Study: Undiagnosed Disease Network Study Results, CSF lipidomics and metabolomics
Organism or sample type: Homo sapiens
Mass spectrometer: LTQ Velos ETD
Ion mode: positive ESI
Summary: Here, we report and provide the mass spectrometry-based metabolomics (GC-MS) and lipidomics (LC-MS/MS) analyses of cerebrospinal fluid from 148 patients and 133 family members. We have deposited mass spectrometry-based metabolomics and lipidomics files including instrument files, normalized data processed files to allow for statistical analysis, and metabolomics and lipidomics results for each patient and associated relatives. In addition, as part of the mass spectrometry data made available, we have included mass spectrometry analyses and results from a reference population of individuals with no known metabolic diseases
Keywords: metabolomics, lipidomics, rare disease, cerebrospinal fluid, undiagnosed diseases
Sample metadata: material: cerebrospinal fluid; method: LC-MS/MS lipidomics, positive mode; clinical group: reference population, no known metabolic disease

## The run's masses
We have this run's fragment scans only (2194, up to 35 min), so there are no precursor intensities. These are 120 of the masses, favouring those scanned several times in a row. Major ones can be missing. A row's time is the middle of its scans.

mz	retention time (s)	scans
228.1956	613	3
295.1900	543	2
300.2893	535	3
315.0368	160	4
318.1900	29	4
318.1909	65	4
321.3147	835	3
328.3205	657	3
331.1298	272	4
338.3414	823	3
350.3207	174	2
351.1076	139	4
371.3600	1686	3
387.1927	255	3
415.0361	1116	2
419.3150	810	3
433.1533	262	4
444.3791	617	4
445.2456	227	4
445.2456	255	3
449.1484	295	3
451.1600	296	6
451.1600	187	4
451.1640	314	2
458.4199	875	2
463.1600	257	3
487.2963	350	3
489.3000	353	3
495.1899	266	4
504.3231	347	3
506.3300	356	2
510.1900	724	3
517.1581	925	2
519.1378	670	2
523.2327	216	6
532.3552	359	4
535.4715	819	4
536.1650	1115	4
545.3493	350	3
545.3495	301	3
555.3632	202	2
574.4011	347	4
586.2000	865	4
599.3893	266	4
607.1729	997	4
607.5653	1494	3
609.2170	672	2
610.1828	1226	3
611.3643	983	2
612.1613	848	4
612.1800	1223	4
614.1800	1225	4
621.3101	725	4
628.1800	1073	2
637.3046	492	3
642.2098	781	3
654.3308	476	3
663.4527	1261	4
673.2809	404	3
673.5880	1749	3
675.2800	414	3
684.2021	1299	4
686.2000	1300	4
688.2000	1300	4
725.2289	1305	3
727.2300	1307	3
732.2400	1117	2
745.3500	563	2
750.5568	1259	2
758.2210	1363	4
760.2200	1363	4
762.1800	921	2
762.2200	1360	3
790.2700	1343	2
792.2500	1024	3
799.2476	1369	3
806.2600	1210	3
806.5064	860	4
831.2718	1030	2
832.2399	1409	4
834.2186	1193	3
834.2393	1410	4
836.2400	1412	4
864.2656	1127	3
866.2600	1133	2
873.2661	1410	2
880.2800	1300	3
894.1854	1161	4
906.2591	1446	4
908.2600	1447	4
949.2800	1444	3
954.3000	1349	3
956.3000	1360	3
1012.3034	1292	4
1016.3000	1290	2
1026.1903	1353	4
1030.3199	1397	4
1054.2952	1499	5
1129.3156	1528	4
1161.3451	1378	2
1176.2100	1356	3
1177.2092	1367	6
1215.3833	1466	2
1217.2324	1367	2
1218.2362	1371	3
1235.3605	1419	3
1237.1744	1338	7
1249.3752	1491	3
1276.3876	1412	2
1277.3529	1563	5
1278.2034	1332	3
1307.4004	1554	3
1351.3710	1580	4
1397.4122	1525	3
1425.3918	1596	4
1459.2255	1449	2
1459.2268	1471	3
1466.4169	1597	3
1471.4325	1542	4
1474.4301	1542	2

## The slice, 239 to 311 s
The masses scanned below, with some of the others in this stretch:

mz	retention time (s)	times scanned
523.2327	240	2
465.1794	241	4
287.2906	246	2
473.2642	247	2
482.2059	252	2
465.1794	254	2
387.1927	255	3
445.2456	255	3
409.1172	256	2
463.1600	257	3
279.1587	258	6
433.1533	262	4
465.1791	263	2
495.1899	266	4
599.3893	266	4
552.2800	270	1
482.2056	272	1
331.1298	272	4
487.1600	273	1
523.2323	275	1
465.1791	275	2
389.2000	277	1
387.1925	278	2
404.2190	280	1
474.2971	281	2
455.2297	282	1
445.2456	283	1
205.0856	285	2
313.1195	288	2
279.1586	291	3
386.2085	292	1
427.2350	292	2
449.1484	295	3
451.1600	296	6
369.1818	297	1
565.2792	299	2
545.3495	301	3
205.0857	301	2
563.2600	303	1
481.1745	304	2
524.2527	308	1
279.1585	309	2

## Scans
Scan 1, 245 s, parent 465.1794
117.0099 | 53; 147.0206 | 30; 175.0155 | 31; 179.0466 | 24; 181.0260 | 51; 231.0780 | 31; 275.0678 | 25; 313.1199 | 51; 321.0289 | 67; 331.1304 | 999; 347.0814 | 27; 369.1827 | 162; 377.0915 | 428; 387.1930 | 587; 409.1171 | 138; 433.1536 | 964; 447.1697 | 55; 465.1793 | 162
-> Neutral losses: CH4O to 433.1536, C4H8 to 409.1171. Candidate ion formulas, none certain: C20H35O8P2+, score 0.36.

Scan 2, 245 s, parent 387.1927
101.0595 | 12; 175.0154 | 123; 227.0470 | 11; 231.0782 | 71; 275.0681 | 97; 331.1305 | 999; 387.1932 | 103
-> Neutral losses: C4H8 to 331.1305. Candidate ion formulas, none certain: C19H32O6P+, score 0.38; C21H27N2O5+, score 0.18. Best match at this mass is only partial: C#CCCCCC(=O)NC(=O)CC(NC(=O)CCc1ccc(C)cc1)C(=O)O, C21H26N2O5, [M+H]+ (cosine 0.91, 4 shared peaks).

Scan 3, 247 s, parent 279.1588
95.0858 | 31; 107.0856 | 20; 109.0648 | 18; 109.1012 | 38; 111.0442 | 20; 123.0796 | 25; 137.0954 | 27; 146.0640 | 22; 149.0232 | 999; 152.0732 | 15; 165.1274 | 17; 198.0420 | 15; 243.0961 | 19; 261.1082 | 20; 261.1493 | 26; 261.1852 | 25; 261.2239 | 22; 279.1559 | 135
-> Tentatively Dibutyl phthalate, CCCCOC(=O)c1ccccc1C(=O)OCCCC or a related isomer (C16H22O4, [M+H]+). Estimated probability 0.50. Class: Benzene and substituted derivatives.
Fragment ions:
- 149.0232: C8H5O3+

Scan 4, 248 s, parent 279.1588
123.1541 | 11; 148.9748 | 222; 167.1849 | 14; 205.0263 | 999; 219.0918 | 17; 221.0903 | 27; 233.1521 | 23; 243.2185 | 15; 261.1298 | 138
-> Composition C16H23O4+; not identified further. A better scan would help confirm this. Some main peaks are unassigned, so the spectrum may be mixed.

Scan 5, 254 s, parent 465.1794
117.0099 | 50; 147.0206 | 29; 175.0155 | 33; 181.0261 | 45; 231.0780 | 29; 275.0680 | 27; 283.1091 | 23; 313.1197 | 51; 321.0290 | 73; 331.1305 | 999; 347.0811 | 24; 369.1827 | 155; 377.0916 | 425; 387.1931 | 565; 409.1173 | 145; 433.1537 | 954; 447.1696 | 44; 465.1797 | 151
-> Neutral losses: CH4O to 433.1537, C4H8 to 409.1173. Candidate ion formulas, none certain: C20H35O8P2+, score 0.36.

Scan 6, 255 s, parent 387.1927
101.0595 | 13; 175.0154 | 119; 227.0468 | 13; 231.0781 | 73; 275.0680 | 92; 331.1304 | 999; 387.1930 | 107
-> Neutral losses: C4H8 to 331.1304. Candidate ion formulas, none certain: C19H32O6P+, score 0.37; C21H27N2O5+, score 0.24. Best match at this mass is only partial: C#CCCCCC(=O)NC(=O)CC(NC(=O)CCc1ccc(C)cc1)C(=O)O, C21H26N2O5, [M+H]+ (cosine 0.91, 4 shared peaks).

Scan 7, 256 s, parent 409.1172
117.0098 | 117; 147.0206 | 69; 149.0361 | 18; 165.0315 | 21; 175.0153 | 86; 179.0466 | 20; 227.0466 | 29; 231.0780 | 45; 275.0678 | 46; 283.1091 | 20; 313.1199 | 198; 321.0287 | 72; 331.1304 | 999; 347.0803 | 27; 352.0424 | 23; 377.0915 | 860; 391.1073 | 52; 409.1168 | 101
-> Reads as metal adduct ion. Estimated probability 0.80.

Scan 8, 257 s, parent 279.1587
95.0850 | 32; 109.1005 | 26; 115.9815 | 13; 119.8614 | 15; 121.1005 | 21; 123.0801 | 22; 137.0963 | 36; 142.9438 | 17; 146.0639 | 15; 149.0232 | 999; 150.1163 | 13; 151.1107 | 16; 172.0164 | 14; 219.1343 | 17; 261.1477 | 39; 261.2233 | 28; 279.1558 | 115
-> Tentatively Dibutyl phthalate, CCCCOC(=O)c1ccccc1C(=O)OCCCC or a related isomer (C16H22O4, [M+H]+). Estimated probability 0.51.
Fragment ions:
- 149.0232: C8H5O3+

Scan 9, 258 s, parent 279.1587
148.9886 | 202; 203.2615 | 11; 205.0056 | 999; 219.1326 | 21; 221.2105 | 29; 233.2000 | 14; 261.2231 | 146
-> Composition C16H23O4+; not identified further. A better scan would help confirm this. Some main peaks are unassigned, so the spectrum may be mixed.

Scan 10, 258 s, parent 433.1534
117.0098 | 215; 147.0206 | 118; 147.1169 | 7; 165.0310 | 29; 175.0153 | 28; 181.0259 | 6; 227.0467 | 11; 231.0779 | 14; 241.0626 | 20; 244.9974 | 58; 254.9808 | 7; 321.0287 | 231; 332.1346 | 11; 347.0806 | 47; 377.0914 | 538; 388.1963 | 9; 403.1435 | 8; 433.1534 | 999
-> Best ion formula, uncertain: C19H31O7P2+. Estimated probability 0.54.
Fragment ions:
- 147.0206: C5H8O3P+
- 165.0310: C5H10O4P+
- 175.0153: C6H8O4P+
- 244.9974: C5H11O7P2+
- 321.0287: C11H15O7P2+
- 347.0806: C14H21O6P2+
- 377.0914: C15H23O7P2+
- 433.1534: C19H31O7P2+ precursor
Structure candidates for C19H30O7P2 [M+H]+, most likely first:
- CC(C)(C)c1ccc(OP2(=O)OCC3(COP(=O)(O)C3)CO2)c(C(C)(C)C)c1 (in silico), p=16%
- none of these, p=84%

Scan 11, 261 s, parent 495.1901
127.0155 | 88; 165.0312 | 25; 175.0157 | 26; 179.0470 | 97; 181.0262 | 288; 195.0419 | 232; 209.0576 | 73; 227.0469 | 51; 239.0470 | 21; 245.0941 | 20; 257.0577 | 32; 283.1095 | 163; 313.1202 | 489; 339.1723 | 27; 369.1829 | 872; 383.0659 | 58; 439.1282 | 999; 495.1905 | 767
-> Neutral losses: C4H8 to 439.1282. Candidate ion formulas, none certain: C21H37O9P2+, score 0.20.

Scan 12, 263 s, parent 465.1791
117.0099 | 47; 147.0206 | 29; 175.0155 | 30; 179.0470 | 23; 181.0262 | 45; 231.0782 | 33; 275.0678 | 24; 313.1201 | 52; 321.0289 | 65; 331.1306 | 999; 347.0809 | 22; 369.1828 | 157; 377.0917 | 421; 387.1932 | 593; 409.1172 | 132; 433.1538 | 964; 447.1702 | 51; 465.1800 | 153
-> Neutral losses: CH4O to 433.1538, C4H8 to 409.1172.

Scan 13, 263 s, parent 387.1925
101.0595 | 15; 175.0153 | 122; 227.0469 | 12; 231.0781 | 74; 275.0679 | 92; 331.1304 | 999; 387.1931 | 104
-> Neutral losses: C4H8 to 331.1304. Candidate ion formulas, none certain: C21H27N2O5+, score 0.42; C19H32O6P+, score 0.34. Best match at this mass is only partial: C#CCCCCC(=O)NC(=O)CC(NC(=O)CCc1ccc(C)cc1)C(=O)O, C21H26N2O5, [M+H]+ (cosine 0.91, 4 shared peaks).

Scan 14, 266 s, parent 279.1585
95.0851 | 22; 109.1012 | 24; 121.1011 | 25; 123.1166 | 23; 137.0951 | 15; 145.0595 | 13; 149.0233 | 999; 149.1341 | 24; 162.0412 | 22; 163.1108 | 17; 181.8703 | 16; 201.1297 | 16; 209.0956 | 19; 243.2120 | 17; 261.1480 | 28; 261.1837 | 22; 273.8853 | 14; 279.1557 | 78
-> Tentatively Dibutyl phthalate, CCCCOC(=O)c1ccccc1C(=O)OCCCC or a related isomer (C16H22O4, [M+H]+). Estimated probability 0.51. Class: Benzene and substituted derivatives.
Fragment ions:
- 149.0233: C8H5O3+

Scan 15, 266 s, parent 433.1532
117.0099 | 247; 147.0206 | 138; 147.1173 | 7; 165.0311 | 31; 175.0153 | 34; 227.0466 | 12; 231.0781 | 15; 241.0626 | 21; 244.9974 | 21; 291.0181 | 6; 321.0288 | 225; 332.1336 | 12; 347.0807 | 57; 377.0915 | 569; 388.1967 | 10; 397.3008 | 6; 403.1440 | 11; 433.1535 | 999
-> Best ion formula, uncertain: C19H31O7P2+. Estimated probability 0.54.
Fragment ions:
- 147.0206: C5H8O3P+
- 165.0311: C5H10O4P+
- 175.0153: C6H8O4P+
- 321.0288: C11H15O7P2+
- 347.0807: C14H21O6P2+
- 377.0915: C15H23O7P2+
- 433.1535: C19H31O7P2+ precursor
Structure candidates for C19H30O7P2 [M+H]+, most likely first:
- CC(C)(C)c1ccc(OP2(=O)OCC3(COP(=O)(O)C3)CO2)c(C(C)(C)C)c1 (in silico), p=16%
- none of these, p=84%

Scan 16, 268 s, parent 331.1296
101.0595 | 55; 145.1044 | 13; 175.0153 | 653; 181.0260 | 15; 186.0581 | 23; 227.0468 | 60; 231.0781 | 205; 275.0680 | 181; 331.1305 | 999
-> Best ion formula, uncertain: C15H24O6P+. Estimated probability 0.50.
Fragment ions:
- 101.0595: C5H9O2+
- 175.0153: C6H8O4P+
- 227.0468: C10H12O4P+
- 231.0781: C10H16O4P+
- 275.0680: C11H16O6P+
- 331.1305: C15H24O6P+ precursor
Structure candidates for C15H23O6P [M+H]+, most likely first:
- CCCCOP(=O)(OCC1(CO)COC1)Oc1ccccc1 (in silico), p=15%
- none of these, p=85%

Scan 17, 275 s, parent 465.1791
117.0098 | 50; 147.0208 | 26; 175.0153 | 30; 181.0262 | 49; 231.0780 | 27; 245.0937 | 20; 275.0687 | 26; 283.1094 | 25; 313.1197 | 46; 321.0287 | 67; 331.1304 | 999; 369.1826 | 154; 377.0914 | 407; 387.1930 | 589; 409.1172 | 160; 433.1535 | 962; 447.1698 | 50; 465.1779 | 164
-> Neutral losses: CH4O to 433.1535, C4H8 to 409.1172. Candidate ion formulas, none certain: C24H25N4O6+, score 0.13.

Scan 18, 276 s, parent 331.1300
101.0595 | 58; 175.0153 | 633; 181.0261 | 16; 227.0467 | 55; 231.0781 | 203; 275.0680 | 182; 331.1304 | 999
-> Best ion formula, uncertain: C15H24O6P+. Estimated probability 0.50.
Fragment ions:
- 101.0595: C5H9O2+
- 175.0153: C6H8O4P+
- 227.0467: C10H12O4P+
- 231.0781: C10H16O4P+
- 275.0680: C11H16O6P+
- 331.1304: C15H24O6P+ precursor
Structure candidates for C15H23O6P [M+H]+, most likely first:
- CCCCOP(=O)(OCC1(CO)COC1)Oc1ccccc1 (in silico), p=15%
- none of these, p=85%

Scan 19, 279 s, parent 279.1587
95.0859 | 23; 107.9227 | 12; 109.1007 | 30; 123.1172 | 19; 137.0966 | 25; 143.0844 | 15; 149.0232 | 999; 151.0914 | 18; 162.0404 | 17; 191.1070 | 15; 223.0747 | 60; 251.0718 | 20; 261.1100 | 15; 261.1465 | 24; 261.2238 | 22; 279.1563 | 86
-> Tentatively Dibutyl phthalate, CCCCOC(=O)c1ccccc1C(=O)OCCCC or a related isomer (C16H22O4, [M+H]+). Estimated probability 0.51. Class: Benzene and substituted derivatives.
Fragment ions:
- 149.0232: C8H5O3+
- 279.1563: C16H23O4+ precursor

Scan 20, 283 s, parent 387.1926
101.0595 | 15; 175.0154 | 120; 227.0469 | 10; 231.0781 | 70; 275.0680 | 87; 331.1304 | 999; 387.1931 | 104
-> Best ion formula, uncertain: C21H27N2O5+. This ion alone may not settle the call. Estimated probability 0.61.
Fragment ions:
- 231.0781: C12H11N2O3+
- 275.0680: C13H11N2O5+
- 331.1304: C17H19N2O5+
- 387.1931: C21H27N2O5+ precursor

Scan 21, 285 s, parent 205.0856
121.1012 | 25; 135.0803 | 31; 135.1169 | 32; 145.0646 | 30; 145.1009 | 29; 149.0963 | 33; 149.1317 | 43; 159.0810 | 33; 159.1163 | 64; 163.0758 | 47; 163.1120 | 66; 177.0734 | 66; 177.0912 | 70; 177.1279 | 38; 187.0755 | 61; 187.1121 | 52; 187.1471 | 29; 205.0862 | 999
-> Best ion formula, uncertain: C12H13O3+.

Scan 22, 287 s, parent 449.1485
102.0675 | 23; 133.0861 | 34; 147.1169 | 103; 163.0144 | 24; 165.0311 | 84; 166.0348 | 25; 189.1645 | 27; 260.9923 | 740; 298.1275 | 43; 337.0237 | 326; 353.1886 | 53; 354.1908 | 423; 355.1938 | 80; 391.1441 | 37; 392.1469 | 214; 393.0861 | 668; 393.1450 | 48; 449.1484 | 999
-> Neutral losses: C4H8 to 393.0861. Fragments with one fitting formula: 147.1169 C11H15+.

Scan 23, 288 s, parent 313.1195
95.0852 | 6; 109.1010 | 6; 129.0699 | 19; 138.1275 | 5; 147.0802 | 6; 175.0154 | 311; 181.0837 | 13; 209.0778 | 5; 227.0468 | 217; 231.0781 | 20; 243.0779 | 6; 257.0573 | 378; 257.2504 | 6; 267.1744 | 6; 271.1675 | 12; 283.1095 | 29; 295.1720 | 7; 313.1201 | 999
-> Neutral losses: C4H8 to 257.0573. Fragments with one fitting formula: 129.0699 C10H9+. Candidate ion formulas, none certain: C17H17N2O4+, score 0.24.

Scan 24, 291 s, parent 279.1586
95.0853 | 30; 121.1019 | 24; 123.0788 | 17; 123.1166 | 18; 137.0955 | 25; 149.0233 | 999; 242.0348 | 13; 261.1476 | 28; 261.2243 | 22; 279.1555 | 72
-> Tentatively Dibutyl phthalate, CCCCOC(=O)c1ccccc1C(=O)OCCCC or a related isomer (C16H22O4, [M+H]+). Estimated probability 0.52. Class: Benzene and substituted derivatives.
Fragment ions:
- 149.0233: C8H5O3+

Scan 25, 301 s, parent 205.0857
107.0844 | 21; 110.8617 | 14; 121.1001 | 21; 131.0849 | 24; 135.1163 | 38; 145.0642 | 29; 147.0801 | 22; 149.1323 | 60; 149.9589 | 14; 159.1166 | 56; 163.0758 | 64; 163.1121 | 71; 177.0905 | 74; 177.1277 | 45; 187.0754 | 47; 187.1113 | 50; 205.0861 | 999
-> Best ion formula, uncertain: C12H13O3+.

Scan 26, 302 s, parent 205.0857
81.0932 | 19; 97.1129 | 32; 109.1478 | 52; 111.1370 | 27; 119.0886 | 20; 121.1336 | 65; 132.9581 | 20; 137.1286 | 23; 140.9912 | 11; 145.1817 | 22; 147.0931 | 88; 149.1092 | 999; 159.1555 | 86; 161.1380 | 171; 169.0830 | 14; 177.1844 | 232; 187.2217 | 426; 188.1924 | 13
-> Best ion formula, uncertain: C12H13O3+. A better scan would help confirm this. Some main peaks are unassigned, so the spectrum may be mixed.

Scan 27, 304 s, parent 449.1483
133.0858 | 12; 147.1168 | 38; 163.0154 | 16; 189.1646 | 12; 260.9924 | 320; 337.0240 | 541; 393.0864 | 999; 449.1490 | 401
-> Neutral losses: C4H8 to 393.0864. Candidate ion formulas, none certain: C21H26N2O7P+, score 0.15.

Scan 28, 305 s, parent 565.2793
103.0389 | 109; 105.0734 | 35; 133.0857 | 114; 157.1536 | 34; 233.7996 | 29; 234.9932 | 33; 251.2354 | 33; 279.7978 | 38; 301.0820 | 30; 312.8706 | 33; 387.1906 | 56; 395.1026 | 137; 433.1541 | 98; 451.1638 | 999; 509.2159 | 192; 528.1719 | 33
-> Neutral losses: C4H8 to 509.2159. Fragments with one fitting formula: 103.0389 C4H7O3+.

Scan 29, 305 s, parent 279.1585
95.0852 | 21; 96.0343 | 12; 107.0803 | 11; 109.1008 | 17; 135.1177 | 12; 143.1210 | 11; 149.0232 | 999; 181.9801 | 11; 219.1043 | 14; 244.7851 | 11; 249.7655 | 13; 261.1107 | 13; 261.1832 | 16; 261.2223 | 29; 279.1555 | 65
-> Tentatively Dibutyl phthalate, CCCCOC(=O)c1ccccc1C(=O)OCCCC or a related isomer (C16H22O4, [M+H]+). Estimated probability 0.51. Class: Benzene and substituted derivatives.
Fragment ions:
- 149.0232: C8H5O3+

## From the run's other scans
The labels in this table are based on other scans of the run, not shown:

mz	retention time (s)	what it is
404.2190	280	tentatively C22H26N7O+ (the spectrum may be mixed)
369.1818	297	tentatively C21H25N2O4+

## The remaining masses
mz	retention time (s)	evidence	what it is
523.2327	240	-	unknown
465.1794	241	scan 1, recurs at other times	unknown (perhaps background, or a peak's tail)
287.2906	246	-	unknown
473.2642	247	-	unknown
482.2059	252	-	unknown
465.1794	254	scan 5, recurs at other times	unknown (perhaps background, or a peak's tail)
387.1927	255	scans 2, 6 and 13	unknown
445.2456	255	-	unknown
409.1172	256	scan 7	probably a metal adduct ion
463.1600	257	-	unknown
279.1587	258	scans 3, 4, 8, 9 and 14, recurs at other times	tentatively Dibutyl phthalate or an isomer, C16H22O4 [M+H]+, usually a lab contaminant (perhaps background, or a peak's tail)
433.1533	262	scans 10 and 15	tentatively C19H31O7P2+
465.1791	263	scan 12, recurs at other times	unknown (perhaps background, or a peak's tail)
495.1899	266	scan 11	unknown
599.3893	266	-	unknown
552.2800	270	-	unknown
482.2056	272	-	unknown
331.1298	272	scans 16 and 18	tentatively C15H24O6P+
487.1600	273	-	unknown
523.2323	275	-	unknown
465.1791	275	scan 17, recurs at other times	unknown (perhaps background, or a peak's tail)
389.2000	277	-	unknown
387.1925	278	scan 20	tentatively C21H27N2O5+
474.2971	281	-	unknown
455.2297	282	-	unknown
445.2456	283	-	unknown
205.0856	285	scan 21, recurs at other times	tentatively C12H13O3+ (perhaps background, or a peak's tail)
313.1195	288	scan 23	unknown
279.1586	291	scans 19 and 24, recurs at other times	tentatively Dibutyl phthalate or an isomer, C16H22O4 [M+H]+, usually a lab contaminant (perhaps background, or a peak's tail)
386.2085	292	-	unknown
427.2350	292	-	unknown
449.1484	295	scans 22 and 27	unknown
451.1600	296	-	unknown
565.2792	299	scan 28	unknown
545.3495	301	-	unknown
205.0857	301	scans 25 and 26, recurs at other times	tentatively C12H13O3+ (perhaps background, or a peak's tail)
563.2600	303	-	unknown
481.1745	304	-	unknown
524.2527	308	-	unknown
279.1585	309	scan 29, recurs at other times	tentatively Dibutyl phthalate or an isomer, C16H22O4 [M+H]+, usually a lab contaminant (perhaps background, or a peak's tail)